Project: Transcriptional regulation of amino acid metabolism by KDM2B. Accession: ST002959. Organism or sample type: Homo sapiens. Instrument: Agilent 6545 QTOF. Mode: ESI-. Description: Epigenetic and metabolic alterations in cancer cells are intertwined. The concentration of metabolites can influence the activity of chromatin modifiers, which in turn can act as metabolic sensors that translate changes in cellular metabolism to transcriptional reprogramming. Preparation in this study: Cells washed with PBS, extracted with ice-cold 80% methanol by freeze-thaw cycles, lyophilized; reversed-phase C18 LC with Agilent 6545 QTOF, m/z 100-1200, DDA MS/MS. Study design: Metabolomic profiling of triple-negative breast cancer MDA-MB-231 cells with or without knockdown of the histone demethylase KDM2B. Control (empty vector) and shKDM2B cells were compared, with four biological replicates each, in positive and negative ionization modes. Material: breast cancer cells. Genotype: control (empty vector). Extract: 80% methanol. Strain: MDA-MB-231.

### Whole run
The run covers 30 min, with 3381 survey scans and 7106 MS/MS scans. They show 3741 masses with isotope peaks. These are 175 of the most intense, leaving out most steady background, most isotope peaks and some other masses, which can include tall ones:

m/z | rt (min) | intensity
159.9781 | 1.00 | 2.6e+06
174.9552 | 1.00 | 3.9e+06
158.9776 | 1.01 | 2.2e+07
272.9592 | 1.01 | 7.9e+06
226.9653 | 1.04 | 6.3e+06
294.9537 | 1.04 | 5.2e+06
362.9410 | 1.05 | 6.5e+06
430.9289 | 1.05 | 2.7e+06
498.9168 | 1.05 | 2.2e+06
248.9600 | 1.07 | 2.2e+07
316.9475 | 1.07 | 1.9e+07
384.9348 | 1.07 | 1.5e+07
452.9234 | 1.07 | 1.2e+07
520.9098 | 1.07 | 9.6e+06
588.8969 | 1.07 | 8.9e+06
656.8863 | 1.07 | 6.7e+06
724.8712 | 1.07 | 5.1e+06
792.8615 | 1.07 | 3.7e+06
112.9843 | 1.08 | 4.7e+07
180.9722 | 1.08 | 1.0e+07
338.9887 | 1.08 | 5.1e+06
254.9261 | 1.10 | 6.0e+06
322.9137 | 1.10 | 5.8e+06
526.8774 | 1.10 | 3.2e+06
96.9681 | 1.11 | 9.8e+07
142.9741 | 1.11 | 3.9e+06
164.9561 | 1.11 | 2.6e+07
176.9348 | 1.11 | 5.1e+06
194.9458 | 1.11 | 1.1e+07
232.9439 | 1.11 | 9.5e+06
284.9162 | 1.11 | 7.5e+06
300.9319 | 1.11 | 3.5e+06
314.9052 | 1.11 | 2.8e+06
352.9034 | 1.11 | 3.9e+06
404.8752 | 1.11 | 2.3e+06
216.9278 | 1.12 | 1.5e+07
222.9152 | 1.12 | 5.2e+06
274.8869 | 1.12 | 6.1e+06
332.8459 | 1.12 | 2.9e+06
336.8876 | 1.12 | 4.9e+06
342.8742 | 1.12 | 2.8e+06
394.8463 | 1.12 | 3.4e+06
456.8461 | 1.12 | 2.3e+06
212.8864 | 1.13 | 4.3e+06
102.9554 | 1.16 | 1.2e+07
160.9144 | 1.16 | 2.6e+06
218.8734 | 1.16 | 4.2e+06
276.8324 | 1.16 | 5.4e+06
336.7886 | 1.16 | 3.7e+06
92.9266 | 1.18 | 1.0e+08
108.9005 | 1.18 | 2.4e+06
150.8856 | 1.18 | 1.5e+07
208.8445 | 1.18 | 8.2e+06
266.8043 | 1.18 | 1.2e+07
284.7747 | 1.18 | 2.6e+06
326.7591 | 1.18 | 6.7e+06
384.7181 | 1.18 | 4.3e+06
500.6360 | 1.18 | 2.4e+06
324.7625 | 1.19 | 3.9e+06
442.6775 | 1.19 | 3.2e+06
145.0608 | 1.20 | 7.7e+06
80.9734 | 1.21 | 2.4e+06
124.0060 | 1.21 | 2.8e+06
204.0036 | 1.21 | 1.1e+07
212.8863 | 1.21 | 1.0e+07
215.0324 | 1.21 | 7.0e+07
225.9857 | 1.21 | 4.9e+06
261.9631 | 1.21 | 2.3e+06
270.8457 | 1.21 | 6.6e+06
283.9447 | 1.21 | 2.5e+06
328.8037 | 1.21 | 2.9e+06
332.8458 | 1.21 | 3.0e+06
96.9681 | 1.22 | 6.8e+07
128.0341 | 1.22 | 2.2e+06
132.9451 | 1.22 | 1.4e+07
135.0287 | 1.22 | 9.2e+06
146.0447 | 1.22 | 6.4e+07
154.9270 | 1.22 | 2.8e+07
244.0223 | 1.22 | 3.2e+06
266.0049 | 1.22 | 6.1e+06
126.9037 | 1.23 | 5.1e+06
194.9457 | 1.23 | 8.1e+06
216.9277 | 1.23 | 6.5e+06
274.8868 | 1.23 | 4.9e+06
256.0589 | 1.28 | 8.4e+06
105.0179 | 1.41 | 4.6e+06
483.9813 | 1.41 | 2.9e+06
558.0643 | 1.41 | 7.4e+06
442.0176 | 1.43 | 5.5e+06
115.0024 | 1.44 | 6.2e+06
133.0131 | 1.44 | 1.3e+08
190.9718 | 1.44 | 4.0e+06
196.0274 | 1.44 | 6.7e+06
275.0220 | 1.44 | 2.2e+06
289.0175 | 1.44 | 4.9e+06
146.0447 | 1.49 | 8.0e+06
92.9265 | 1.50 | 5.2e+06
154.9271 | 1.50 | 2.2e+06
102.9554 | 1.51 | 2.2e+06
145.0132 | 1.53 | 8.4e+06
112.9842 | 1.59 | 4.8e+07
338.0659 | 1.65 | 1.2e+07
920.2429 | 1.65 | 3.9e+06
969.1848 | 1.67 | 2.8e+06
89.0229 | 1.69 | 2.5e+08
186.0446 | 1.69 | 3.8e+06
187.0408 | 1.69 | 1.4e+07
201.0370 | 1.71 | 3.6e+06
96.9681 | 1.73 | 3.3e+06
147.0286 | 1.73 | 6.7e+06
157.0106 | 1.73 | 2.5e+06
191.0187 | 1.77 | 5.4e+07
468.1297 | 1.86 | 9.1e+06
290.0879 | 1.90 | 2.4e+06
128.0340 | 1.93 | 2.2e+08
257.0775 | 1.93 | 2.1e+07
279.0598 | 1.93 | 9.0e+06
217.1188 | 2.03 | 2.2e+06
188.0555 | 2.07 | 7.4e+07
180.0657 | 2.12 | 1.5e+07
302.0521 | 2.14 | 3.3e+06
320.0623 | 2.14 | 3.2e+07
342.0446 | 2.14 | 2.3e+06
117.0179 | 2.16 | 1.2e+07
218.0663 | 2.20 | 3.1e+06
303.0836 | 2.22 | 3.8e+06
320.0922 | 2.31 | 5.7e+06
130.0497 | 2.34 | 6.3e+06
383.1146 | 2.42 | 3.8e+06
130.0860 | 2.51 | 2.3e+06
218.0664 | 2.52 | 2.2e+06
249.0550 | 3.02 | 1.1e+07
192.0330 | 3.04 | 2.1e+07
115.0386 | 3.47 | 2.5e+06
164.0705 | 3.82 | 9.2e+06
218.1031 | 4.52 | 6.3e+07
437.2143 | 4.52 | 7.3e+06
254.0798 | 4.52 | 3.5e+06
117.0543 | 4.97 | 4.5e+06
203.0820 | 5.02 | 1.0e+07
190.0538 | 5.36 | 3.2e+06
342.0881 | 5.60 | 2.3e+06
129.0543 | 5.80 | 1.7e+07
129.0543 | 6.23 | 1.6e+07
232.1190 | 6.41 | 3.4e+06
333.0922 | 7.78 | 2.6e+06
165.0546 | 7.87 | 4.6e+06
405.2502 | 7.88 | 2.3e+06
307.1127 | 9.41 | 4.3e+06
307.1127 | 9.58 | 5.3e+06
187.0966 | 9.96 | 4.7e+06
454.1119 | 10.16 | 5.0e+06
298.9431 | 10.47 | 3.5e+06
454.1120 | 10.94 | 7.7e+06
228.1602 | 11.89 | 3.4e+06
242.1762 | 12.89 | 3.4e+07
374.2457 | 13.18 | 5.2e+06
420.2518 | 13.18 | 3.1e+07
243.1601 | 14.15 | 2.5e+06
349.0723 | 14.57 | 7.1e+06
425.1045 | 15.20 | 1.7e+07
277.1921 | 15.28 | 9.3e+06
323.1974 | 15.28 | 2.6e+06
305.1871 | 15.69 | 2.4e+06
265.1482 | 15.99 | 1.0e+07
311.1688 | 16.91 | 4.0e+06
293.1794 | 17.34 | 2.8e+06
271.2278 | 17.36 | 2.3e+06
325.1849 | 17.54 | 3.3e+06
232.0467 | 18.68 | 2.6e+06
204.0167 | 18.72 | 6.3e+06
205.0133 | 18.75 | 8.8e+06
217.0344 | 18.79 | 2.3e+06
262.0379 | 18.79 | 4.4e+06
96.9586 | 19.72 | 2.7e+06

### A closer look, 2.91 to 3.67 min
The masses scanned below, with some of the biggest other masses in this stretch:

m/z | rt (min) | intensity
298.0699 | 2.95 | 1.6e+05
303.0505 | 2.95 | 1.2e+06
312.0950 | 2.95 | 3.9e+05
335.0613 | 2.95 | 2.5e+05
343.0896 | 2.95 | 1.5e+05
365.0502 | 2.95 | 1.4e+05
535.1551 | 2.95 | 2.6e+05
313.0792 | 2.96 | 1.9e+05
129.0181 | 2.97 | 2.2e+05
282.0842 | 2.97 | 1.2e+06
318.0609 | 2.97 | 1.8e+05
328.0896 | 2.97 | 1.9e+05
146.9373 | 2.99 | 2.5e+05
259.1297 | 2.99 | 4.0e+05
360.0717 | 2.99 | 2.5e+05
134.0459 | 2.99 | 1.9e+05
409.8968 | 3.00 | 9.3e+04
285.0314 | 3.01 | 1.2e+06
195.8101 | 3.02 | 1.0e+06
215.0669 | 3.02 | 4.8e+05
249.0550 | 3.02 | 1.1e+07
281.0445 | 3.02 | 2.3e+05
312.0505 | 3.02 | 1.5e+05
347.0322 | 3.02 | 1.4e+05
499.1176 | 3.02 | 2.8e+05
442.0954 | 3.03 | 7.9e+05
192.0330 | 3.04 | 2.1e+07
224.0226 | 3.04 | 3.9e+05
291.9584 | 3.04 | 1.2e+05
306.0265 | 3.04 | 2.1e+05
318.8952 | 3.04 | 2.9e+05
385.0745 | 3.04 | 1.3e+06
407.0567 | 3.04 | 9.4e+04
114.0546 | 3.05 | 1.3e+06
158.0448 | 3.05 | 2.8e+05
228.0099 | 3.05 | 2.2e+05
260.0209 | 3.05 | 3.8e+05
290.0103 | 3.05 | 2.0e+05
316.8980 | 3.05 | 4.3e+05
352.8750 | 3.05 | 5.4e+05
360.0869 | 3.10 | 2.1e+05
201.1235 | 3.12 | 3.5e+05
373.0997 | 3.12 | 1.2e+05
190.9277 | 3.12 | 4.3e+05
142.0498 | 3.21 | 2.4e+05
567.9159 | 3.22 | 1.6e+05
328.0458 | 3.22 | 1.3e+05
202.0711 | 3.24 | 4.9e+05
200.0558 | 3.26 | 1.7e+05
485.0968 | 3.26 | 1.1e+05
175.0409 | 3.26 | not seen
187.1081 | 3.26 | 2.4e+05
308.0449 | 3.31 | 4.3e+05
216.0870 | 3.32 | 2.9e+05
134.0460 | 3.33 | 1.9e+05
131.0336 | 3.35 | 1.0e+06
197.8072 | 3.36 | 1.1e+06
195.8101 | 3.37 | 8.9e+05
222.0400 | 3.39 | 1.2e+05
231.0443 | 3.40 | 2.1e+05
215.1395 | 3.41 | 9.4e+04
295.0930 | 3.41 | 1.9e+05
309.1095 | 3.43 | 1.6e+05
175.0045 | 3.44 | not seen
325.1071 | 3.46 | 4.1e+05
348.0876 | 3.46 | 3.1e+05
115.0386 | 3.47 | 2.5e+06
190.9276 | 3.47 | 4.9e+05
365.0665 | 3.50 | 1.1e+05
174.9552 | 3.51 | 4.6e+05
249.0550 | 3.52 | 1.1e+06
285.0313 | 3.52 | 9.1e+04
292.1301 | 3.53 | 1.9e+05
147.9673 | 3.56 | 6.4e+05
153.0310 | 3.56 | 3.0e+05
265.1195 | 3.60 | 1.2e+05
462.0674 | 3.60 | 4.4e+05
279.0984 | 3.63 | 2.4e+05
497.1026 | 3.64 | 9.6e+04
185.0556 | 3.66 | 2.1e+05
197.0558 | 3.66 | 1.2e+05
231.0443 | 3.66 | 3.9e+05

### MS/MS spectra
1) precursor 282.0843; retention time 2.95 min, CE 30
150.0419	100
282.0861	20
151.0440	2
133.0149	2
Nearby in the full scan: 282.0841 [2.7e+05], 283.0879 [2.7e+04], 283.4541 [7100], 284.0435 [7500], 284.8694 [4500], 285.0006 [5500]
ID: [M-H]- of C10H13N5O5; best candidate, uncertain: Guanosine, Nc1nc2c(ncn2C2OC(CO)C(O)C2O)c(=O)[nH]1.
Assigned peaks: m/z 150.0419 C5H4N5O-
Chance of each structure for C10H13N5O5 [M-H]-: Guanosine, Nc1nc2c(ncn2C2OC(CO)C(O)C2O)c(=O)[nH]1, p=65%; Crotonoside, Nc1nc(O)nc2c1ncn2C1OC(CO)C(O)C1O, p=6%; something else, p=29%

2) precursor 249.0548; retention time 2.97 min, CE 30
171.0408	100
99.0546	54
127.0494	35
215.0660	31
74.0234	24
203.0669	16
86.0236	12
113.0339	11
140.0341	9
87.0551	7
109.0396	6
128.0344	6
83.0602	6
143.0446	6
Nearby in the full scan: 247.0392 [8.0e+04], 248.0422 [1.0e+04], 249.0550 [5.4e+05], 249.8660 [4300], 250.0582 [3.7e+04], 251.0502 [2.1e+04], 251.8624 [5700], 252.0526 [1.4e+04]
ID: Likely formula C8H14N2O5S ([M-H]-, ion C8H13N2O5S-). Likely class: Carboxylic acids and derivatives.
Assigned peaks: m/z 215.0660 C8H11N2O5-; m/z 171.0408 C6H7N2O4-; m/z 143.0446 C5H7N2O3-; m/z 140.0341 C6H6NO3-; m/z 128.0344 C5H6NO3-; m/z 127.0494 C5H7N2O2-; m/z 113.0339 C4H5N2O2-; m/z 109.0396 C5H5N2O-; m/z 87.0551 C3H7N2O-; m/z 86.0236 C3H4NO2-; m/z 83.0602 C4H7N2-; m/z 74.0234 C2H4NO2-
Chance of each structure for C8H14N2O5S [M-H]-: CC(O)C(=O)NC(CS)C(=O)NCC(=O)O (in silico), p=17%; something else, p=83%

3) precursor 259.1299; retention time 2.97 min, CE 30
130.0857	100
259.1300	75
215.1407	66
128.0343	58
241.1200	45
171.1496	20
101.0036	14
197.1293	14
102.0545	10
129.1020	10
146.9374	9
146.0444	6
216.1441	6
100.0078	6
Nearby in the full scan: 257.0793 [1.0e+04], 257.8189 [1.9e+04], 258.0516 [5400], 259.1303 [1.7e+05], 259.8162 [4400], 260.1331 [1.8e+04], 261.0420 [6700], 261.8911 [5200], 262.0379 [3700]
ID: Mass differences fit C5H7NO3 to 130.0857.

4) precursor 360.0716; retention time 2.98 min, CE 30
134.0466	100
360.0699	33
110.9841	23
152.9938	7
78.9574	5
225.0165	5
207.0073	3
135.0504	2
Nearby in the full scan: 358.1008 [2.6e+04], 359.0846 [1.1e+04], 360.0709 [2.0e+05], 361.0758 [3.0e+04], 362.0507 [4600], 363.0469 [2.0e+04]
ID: Likely COP(=O)(O)OCC1OC(n2cnc3c(N)ncnc32)C(O)C1O (C11H16N5O7P, [M-H]-).
Assigned peaks: m/z 360.0699 precursor; m/z 225.0165 C7H6N4O3P-; m/z 134.0466 C5H4N5- deprotonated adenine; m/z 110.9841 CH4O4P-
Chance of each structure for C11H16N5O7P [M-H]-: COP(=O)(O)OCC1OC(n2cnc3c(N)ncnc32)C(O)C1O, p=72%; COP(=O)(O)OC1C(CO)OC(n2cnc3c(N)ncnc32)C1O, p=3%; something else, p=25%

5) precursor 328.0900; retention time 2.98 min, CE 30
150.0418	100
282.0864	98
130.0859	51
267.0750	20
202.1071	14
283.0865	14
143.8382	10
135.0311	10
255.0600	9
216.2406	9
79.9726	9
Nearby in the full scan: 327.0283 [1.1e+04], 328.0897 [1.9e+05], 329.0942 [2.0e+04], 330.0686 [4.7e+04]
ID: Elutes with scan 1, and together they fit one molecule, C10H13N5O5, as [M-H]- there and [M+HCOO]- here. So this ion is probably C11H14N5O7-.

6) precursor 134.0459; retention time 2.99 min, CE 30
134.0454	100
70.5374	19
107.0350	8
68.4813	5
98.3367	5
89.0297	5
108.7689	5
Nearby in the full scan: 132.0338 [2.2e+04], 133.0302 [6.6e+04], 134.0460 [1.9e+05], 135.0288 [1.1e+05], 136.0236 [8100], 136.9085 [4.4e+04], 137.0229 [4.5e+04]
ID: Ion formula probably C4H8NO4-. A better scan would help confirm this.

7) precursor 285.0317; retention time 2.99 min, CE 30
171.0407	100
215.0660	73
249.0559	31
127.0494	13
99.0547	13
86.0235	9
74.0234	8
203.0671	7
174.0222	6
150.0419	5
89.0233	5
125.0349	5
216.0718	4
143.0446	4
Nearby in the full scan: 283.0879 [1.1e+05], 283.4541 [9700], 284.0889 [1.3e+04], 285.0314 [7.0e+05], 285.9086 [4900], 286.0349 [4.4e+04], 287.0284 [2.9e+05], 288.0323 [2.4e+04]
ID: Comes out with scan 2, and the two masses fit one molecule, C8H14N2O5S, as [M-H]- there and [M+Cl]- here. So this ion is probably C8H14ClN2O5S-.
Assigned peaks: m/z 215.0660 C8H11N2O5-; m/z 174.0222 C6H8NO3S-; m/z 127.0494 C5H7N2O2-; m/z 125.0349 C5H5N2O2-; m/z 99.0547 C4H7N2O-; m/z 89.0233 C3H5O3-; m/z 86.0235 C3H4NO2-; m/z 74.0234 C2H4NO2-

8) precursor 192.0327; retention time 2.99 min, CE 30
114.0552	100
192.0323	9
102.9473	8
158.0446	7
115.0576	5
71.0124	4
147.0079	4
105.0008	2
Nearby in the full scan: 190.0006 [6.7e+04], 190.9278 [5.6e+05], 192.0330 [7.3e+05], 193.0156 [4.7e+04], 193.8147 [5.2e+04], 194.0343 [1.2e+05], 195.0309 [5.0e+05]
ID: The ion is C6H10NO4S-.
Assigned peaks: m/z 192.0323 precursor; m/z 158.0446 C6H8NO4-; m/z 114.0552 C5H8NO2-; m/z 71.0124 C3H3O2-

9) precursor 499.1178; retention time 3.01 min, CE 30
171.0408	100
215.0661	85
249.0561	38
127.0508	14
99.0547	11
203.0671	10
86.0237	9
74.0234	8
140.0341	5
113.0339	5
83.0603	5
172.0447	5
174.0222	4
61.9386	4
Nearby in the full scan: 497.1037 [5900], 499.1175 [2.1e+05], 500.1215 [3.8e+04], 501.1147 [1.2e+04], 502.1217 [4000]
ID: Elutes with scan 2, and the two masses fit one molecule, C8H14N2O5S, as [M-H]- there and [2M-H]- here. The ion is then C16H27N4O10S2-.
Assigned peaks: m/z 249.0561 C4H13N2O10-; m/z 203.0671 C8H15N2S2-; m/z 174.0222 C6H8NO3S-; m/z 140.0341 C6H6NO3-; m/z 127.0508 C5H7N2O2-; m/z 113.0339 C4H5N2O2-; m/z 99.0547 C4H7N2O-; m/z 86.0237 C3H4NO2-; m/z 83.0603 C4H7N2-; m/z 74.0234 C2H4NO2-

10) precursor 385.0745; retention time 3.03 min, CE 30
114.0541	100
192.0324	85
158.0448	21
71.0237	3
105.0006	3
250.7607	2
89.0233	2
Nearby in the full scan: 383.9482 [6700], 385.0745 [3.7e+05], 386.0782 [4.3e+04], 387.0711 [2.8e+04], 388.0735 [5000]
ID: Comes out with scan 8, and the two masses fit one molecule, C6H11NO4S, as [M-H]- there and [2M-H]- here. That would make the ion C12H21N2O8S2-.
Assigned peaks: m/z 192.0324 C6H10NO4S-; m/z 158.0448 C6H8NO4-

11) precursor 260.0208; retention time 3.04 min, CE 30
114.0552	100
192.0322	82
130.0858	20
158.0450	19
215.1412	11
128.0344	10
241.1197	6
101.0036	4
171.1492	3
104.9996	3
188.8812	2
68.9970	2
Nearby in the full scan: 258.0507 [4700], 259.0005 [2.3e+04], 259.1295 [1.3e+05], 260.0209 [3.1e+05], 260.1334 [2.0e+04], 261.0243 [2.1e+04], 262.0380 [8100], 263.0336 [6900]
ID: Comes out with scan 8, and together they fit one molecule, C6H11NO4S, as [M-H]- there and [M-H+HCOONa]- here. That would make the ion C7H11NNaO6S-.
Assigned peaks: m/z 192.0322 C6H10NO4S-; m/z 158.0450 C6H8NO4-; m/z 128.0344 C5H6NO3-; m/z 114.0552 C5H8NO2-

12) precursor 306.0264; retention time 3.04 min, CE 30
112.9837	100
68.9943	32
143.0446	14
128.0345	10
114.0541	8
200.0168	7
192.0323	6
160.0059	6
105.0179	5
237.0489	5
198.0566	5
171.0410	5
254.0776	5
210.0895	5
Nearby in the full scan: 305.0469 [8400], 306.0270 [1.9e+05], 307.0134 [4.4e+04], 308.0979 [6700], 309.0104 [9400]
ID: Appears at about the same time as scan 11, and the two masses fit one molecule, C6H11NO4S, as [M-H+HCOONa]- there and [M+CF3COO]- here. So this ion is probably C8H11F3NO6S-.
Assigned peaks: m/z 200.0168 C5H5F3NO4-; m/z 198.0566 C6H10F2NO4-; m/z 192.0323 C6H10NO4S-; m/z 112.9837 C2F3O2-; m/z 68.9943 CF3-

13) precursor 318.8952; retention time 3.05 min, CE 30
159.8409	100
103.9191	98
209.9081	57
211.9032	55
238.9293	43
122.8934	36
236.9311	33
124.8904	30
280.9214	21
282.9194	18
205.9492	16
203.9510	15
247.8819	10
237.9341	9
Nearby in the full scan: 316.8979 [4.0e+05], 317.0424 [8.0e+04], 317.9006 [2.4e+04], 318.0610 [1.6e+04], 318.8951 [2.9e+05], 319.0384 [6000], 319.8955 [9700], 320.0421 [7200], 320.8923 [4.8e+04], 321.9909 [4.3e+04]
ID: Likely inorganic or metal-containing ion.

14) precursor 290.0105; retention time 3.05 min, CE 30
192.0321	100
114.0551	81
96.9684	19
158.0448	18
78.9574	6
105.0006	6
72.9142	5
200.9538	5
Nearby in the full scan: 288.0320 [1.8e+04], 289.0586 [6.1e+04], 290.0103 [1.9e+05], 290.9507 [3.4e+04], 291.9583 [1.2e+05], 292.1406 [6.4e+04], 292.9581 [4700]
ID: Formula candidates: C10H10Cl2N3O3-, score 0.21; C8H10N3O5P2-, score 0.14; C6H13NO8PS-, score 0.10. Mass differences fit H3PO4 to 192.0321.

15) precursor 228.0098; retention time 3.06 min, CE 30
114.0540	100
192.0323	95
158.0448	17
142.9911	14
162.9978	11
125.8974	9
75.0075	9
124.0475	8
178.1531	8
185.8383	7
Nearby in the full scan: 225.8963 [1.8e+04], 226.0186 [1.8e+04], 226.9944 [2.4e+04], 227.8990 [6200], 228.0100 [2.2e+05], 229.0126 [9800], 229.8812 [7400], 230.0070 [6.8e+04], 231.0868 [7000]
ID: Elutes with scan 11, and together they fit one molecule, C6H11NO4S, as [M-H+HCOONa]- there and [M+Cl]- here. So this ion is probably C6H11ClNO4S-.

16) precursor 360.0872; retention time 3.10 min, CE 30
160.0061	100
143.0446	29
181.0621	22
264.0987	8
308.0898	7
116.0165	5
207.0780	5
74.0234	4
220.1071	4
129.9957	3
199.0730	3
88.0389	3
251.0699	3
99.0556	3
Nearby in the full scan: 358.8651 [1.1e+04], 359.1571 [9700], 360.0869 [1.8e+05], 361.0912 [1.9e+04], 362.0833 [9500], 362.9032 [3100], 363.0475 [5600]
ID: Ion formula probably C13H18N3O7S-.
Assigned peaks: m/z 160.0061 C5H6NO3S-; m/z 143.0446 C5H7N2O3-; m/z 116.0165 C4H6NOS-; m/z 74.0234 C2H4NO2-
Chance of each structure for C13H19N3O7S [M-H]-: O=C(O)CNC(=O)C1CSCCC(=O)NC(C(=O)O)CCC(=O)N1, p=26%; C=CC(=O)NC(CCC(=O)NC(CS)C(=O)NCC(=O)O)C(=O)O (in silico), p=8%; something else, p=66%

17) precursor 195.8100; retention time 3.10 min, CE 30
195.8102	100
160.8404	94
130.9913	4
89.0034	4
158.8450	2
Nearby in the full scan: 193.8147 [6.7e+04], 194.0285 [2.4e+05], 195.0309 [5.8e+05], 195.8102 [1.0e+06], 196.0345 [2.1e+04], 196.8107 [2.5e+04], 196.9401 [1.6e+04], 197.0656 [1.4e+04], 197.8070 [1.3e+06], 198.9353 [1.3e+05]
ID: Likely inorganic or metal-containing ion.

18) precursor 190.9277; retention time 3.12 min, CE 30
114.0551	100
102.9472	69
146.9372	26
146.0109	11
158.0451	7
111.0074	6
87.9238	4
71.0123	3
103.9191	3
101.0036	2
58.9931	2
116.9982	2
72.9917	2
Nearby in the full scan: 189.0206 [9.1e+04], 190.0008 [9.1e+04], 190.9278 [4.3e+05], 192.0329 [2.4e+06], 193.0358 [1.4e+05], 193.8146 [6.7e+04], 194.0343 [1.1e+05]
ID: Probably not a sample metabolite as such: iron adduct ion, FeC2N4O2Na-.

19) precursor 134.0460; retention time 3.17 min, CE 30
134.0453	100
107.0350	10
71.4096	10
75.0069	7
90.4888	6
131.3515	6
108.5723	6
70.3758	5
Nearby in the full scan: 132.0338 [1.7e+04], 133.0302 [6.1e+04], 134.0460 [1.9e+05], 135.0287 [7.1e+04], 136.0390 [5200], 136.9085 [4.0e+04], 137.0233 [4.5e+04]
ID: Ion formula probably C4H8NO4-. A better scan would help confirm this.

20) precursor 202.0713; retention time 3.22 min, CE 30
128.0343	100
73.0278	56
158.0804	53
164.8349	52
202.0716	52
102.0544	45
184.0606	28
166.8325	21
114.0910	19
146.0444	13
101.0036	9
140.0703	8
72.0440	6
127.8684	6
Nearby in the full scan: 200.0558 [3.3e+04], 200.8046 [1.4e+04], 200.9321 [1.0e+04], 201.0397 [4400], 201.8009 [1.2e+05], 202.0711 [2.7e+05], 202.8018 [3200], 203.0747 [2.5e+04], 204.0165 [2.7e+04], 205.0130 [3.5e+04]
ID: Mass differences fit CO2 to 158.0804, C5H7NO3 to 73.0278.

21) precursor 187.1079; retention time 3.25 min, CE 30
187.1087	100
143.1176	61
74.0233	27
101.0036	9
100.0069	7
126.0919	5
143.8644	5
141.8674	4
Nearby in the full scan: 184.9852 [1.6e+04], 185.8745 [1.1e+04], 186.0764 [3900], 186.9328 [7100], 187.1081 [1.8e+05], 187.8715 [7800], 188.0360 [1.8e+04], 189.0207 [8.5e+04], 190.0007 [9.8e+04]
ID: Mass differences fit CO2 to 143.1176.

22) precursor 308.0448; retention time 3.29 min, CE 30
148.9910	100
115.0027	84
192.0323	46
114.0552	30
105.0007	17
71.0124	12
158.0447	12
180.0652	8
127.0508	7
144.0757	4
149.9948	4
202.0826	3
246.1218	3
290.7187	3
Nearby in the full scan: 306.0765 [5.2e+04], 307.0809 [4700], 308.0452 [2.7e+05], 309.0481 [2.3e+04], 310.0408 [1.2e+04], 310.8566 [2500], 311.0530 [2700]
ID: Not annotated.

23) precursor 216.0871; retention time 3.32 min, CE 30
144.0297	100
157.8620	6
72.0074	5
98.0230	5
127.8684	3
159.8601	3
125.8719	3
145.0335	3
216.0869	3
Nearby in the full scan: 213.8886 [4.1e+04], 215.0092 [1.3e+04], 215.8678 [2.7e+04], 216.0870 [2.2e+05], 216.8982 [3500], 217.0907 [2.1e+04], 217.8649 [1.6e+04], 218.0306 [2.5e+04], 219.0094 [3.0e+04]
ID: Formula candidates: C9H14NO5-, score 0.66. If right, neutral C9H15NO5, [M-H]-. Under C9H14NO5-: fragment formulas: 144.0297 C5H6NO4-, 98.0230 C4H4NO2-.

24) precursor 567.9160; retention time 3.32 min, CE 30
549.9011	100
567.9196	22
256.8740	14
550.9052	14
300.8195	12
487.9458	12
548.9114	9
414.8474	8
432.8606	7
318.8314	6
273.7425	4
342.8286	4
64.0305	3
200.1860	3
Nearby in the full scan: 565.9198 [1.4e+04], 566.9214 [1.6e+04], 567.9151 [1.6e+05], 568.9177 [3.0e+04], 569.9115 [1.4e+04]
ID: Likely inorganic or metal-containing ion.

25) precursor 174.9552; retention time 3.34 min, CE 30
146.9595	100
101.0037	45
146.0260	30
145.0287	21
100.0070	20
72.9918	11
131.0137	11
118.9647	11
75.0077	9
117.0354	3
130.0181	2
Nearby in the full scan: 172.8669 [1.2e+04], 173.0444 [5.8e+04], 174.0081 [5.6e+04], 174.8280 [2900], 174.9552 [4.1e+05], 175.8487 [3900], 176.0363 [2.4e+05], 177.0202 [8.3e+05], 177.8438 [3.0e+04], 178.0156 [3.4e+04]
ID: Mass differences fit CO to 146.9595.

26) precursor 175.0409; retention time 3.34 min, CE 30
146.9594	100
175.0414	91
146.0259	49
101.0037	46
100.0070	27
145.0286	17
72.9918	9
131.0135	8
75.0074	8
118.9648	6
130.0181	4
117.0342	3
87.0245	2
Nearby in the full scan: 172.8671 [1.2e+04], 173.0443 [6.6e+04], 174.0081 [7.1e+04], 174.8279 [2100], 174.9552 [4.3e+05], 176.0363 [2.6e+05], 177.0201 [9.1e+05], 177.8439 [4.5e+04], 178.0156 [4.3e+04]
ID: Mass differences fit CH2O to 145.0286, C2H5NO2 to 100.0070.

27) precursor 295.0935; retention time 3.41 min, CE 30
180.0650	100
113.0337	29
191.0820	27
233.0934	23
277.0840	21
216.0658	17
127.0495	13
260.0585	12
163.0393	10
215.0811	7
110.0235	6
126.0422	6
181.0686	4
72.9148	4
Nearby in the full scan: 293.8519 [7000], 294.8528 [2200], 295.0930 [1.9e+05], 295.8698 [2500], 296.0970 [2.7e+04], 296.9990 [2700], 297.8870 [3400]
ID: Formula candidates: C13H15N2O6-, score 0.92. If right, neutral C13H16N2O6, [M-H]-. Under C13H15N2O6-: fragment formulas: 216.0658 C12H10NO3-, 215.0811 C12H11N2O2-, 191.0820 C10H11N2O2-, 180.0650 C9H10NO3-, 163.0393 C9H7O3-, 127.0495 C5H7N2O2-, 110.0235 C5H4NO2-.

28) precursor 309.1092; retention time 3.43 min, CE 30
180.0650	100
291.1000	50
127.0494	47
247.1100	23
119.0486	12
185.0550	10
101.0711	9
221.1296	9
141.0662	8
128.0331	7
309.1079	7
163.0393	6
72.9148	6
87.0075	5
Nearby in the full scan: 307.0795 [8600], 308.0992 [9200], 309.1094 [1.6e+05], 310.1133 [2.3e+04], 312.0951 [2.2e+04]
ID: [M-H]- of C14H18N2O6; a weak lead is Glutamyltyrosine, NC(CCC(=O)NC(Cc1ccc(O)cc1)C(=O)O)C(=O)O or something close to it. The call may need more than this one scan.
Assigned peaks: m/z 309.1079 precursor; m/z 185.0550 C7H9N2O4-; m/z 180.0650 C9H10NO3-; m/z 163.0393 C9H7O3-; m/z 141.0662 C6H9N2O2-; m/z 127.0494 C5H7N2O2-; m/z 119.0486 C8H7O-; m/z 101.0711 C4H9N2O-; m/z 87.0075 C3H3O3-
Chance of each structure for C14H18N2O6 [M-H]-: Glutamyltyrosine, NC(CCC(=O)NC(Cc1ccc(O)cc1)C(=O)O)C(=O)O, p=35%; alpha-Glutamyl-Tyrosine, NC(CCC(=O)O)C(=O)NC(Cc1ccc(O)cc1)C(=O)O, p=9%; tyrosylglutamic acid, NC(Cc1ccc(O)cc1)C(=O)NC(CCC(=O)O)C(=O)O, p=3%; something else, p=53%

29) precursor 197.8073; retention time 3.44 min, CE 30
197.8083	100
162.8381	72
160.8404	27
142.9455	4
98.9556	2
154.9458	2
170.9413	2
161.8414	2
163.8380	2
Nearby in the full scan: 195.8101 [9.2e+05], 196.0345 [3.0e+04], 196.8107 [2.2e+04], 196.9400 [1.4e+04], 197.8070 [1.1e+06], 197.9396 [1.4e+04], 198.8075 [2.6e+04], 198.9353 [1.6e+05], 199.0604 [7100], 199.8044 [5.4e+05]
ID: Likely inorganic or metal-containing ion.

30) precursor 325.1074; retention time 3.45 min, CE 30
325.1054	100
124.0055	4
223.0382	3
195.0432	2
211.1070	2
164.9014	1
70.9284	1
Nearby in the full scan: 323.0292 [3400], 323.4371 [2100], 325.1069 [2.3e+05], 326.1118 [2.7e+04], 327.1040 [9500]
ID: Likely CC(C)(CO)C(O)C(=O)NCCC(=O)NCCS(=O)(=O)O (C11H22N2O7S, [M-H]-).
Assigned peaks: m/z 325.1054 precursor; m/z 223.0382 C6H11N2O5S- (piece *C(=O)NCCC(=O)NCCS(=O)(=O)O); m/z 211.1070 C10H15N2O3-; m/z 195.0432 C5H11N2O4S- (piece *NCCC(=O)NCCS(=O)(=O)O); m/z 124.0055 C2H6NO3S- taurine
Chance of each structure for C11H22N2O7S [M-H]-: CC(C)(CO)C(O)C(=O)NCCC(=O)NCCS(=O)(=O)O, p=74%; something else, p=26%

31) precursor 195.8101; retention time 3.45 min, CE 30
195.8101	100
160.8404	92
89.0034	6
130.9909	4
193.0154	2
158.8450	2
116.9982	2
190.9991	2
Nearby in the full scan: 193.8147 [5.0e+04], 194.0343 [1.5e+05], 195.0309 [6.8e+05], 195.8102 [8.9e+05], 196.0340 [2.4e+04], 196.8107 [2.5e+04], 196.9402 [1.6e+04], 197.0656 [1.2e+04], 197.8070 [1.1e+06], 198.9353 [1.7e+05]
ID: Likely inorganic or metal-containing ion.

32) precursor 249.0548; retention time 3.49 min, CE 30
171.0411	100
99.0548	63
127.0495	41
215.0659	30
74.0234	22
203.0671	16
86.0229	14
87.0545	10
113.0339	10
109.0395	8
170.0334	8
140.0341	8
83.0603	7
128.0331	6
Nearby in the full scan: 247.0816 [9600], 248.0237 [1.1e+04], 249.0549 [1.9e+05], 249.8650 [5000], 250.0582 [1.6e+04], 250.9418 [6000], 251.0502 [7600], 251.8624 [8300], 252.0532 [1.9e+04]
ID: The ion is C8H13N2O5S-. Another ion of the same compound would help confirm this.
Assigned peaks: m/z 215.0659 C8H11N2O5-; m/z 140.0341 C6H6NO3-; m/z 127.0495 C5H7N2O2-; m/z 113.0339 C4H5N2O2-; m/z 109.0395 C5H5N2O-; m/z 99.0548 C4H7N2O-; m/z 83.0603 C4H7N2-; m/z 74.0234 C2H4NO2-

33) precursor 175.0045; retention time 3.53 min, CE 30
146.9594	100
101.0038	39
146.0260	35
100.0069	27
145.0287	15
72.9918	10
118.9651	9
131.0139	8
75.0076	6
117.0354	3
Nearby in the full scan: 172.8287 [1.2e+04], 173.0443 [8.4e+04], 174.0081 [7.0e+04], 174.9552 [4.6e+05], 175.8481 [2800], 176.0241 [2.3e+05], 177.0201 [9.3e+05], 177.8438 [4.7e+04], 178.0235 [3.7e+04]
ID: Mass differences fit C2H2O3 to 101.0038.

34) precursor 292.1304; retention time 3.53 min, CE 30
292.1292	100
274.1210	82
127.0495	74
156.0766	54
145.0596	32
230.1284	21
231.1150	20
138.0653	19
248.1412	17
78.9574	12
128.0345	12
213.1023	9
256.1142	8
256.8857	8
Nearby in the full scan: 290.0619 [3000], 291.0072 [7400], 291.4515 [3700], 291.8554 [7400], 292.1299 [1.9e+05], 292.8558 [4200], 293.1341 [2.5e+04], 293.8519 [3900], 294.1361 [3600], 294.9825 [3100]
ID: No annotation.

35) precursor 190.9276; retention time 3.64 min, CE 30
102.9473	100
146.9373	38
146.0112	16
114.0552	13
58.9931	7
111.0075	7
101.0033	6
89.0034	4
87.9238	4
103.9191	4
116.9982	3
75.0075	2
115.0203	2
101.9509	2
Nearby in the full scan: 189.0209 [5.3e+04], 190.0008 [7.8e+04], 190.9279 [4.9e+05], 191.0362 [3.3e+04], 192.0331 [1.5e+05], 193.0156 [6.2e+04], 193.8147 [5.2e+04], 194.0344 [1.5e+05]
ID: Probably not a sample metabolite as such: iron adduct ion, FeC2N4O2Na-.

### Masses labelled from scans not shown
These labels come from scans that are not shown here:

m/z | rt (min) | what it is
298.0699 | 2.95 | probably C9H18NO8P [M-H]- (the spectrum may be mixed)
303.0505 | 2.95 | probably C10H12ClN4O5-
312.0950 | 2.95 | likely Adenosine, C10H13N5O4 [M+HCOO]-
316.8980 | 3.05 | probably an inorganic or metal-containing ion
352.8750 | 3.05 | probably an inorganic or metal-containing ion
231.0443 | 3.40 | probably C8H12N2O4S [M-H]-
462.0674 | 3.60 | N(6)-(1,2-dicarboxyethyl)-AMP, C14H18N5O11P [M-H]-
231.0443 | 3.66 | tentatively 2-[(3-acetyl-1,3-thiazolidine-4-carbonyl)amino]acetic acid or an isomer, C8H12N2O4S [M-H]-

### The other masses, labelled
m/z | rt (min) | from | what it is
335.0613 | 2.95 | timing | probably [M-H+HCOONa]- of the molecule that gives 303.0505 (C10H12N4O5)
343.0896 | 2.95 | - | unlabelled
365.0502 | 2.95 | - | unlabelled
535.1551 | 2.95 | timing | probably [2M-H]- of the molecule that gives 303.0505 (C10H12N4O5)
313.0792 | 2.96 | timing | probably [M+HCOO]- of the molecule that gives 303.0505 (C10H12N4O5)
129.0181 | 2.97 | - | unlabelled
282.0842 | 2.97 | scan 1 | tentatively Guanosine, C10H13N5O5 [M-H]-
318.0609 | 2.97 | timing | probably [M+Cl]- of the molecule that gives 282.0842 (tentatively Guanosine)
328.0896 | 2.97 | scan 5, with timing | probably [M+HCOO]- of the molecule that gives 282.0842 (tentatively Guanosine)
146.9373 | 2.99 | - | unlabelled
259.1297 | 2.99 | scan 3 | unlabelled
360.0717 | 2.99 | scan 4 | likely COP(=O)(O)OCC1OC(n2cnc3c(N)ncnc32)C(O)C1O, C11H16N5O7P [M-H]-
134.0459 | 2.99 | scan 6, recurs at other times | tentatively C4H8NO4- (perhaps background, or a peak's tail)
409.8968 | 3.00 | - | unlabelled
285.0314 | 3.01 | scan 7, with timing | probably [M+Cl]- of the molecule that gives 249.0550 (C8H14N2O5S)
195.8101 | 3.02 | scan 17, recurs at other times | probably an inorganic or metal-containing ion (perhaps background, or a peak's tail)
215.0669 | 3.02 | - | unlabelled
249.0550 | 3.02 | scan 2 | probably C8H14N2O5S [M-H]-
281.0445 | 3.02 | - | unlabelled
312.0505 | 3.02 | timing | probably [M+NO3]- of the molecule that gives 249.0550 (C8H14N2O5S)
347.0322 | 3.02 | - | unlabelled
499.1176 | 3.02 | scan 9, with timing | probably [2M-H]- of the molecule that gives 249.0550 (C8H14N2O5S)
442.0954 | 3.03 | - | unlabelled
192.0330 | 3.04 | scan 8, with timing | probably [M-H]- of the molecule that gives 260.0209 (C6H11NO4S)
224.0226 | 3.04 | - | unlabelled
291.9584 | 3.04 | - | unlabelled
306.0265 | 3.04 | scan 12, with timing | probably [M+CF3COO]- of the molecule that gives 260.0209 (C6H11NO4S)
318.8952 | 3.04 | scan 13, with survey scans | probably an isotope peak of 316.8980
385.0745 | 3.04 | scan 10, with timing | probably [2M-H]- of the molecule that gives 260.0209 (C6H11NO4S)
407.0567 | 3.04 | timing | probably [2M+Na-2H]- of the molecule that gives 260.0209 (C6H11NO4S)
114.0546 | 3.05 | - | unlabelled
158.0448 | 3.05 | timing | probably an in-source fragment of the molecule that gives 260.0209 (C6H11NO4S)
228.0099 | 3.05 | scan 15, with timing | probably [M+Cl]- of the molecule that gives 260.0209 (C6H11NO4S)
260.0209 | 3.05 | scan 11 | probably C6H11NO4S [M-H+HCOONa]-
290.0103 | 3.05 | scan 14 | unlabelled
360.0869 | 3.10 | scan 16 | tentatively C13H18N3O7S-
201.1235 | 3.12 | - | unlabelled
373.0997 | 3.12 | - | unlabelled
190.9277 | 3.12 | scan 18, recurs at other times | probably an iron adduct ion (perhaps background, or a peak's tail)
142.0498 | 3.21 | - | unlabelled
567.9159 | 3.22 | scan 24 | probably an inorganic or metal-containing ion
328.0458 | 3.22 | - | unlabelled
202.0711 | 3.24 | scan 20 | unlabelled
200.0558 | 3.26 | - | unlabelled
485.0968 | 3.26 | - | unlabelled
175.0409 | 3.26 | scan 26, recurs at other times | unlabelled (perhaps background, or a peak's tail)
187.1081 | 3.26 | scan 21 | unlabelled
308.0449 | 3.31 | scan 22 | unlabelled
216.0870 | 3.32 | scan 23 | unlabelled
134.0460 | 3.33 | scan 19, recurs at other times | tentatively C4H8NO4- (perhaps background, or a peak's tail)
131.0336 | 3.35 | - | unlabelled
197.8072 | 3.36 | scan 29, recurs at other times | probably an inorganic or metal-containing ion (perhaps background, or a peak's tail)
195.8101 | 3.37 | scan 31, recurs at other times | probably an inorganic or metal-containing ion (perhaps background, or a peak's tail)
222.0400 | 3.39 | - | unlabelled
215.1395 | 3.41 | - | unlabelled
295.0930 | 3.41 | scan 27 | unlabelled
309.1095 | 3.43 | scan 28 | tentatively Glutamyltyrosine or an isomer, C14H18N2O6 [M-H]-
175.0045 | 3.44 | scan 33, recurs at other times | unlabelled (perhaps background, or a peak's tail)
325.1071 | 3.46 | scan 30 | likely CC(C)(CO)C(O)C(=O)NCCC(=O)NCCS(=O)(=O)O, C11H22N2O7S [M-H]-
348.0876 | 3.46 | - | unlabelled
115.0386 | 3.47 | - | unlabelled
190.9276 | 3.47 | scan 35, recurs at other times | probably an iron adduct ion (perhaps background, or a peak's tail)
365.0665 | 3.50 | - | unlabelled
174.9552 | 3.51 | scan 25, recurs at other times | unlabelled (perhaps background, or a peak's tail)
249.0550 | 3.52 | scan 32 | probably C8H13N2O5S-
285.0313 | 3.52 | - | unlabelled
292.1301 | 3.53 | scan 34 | unlabelled
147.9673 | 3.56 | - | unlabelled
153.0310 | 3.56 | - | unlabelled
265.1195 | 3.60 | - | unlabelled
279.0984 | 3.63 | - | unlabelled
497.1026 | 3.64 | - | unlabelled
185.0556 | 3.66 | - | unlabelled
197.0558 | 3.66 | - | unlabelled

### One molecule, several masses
- At 2.95 min, 4 masses probably come from one molecule, C10H12N4O5: 303.0505 [M+Cl]-, 313.0792 [M+HCOO]-, 335.0613 [M-H+HCOONa]- and 535.1551 [2M-H]-.
- At 2.97 min, 3 masses probably come from one molecule, tentatively Guanosine (C10H13N5O5): 282.0842 [M-H]-, 328.0896 [M+HCOO]- and 318.0609 [M+Cl]-.
- At 3.02 min, 4 masses probably come from one molecule, C8H14N2O5S: 249.0550 [M-H]-, 285.0314 [M+Cl]-, 312.0505 [M+NO3]- and 499.1176 [2M-H]-.
- At 3.05 min, 7 masses probably come from one molecule, C6H11NO4S: 260.0209 [M-H+HCOONa]-, 192.0330 [M-H]-, 228.0099 [M+Cl]-, 306.0265 [M+CF3COO]-, 385.0745 [2M-H]-, 407.0567 [2M+Na-2H]- and 158.0448 fragment.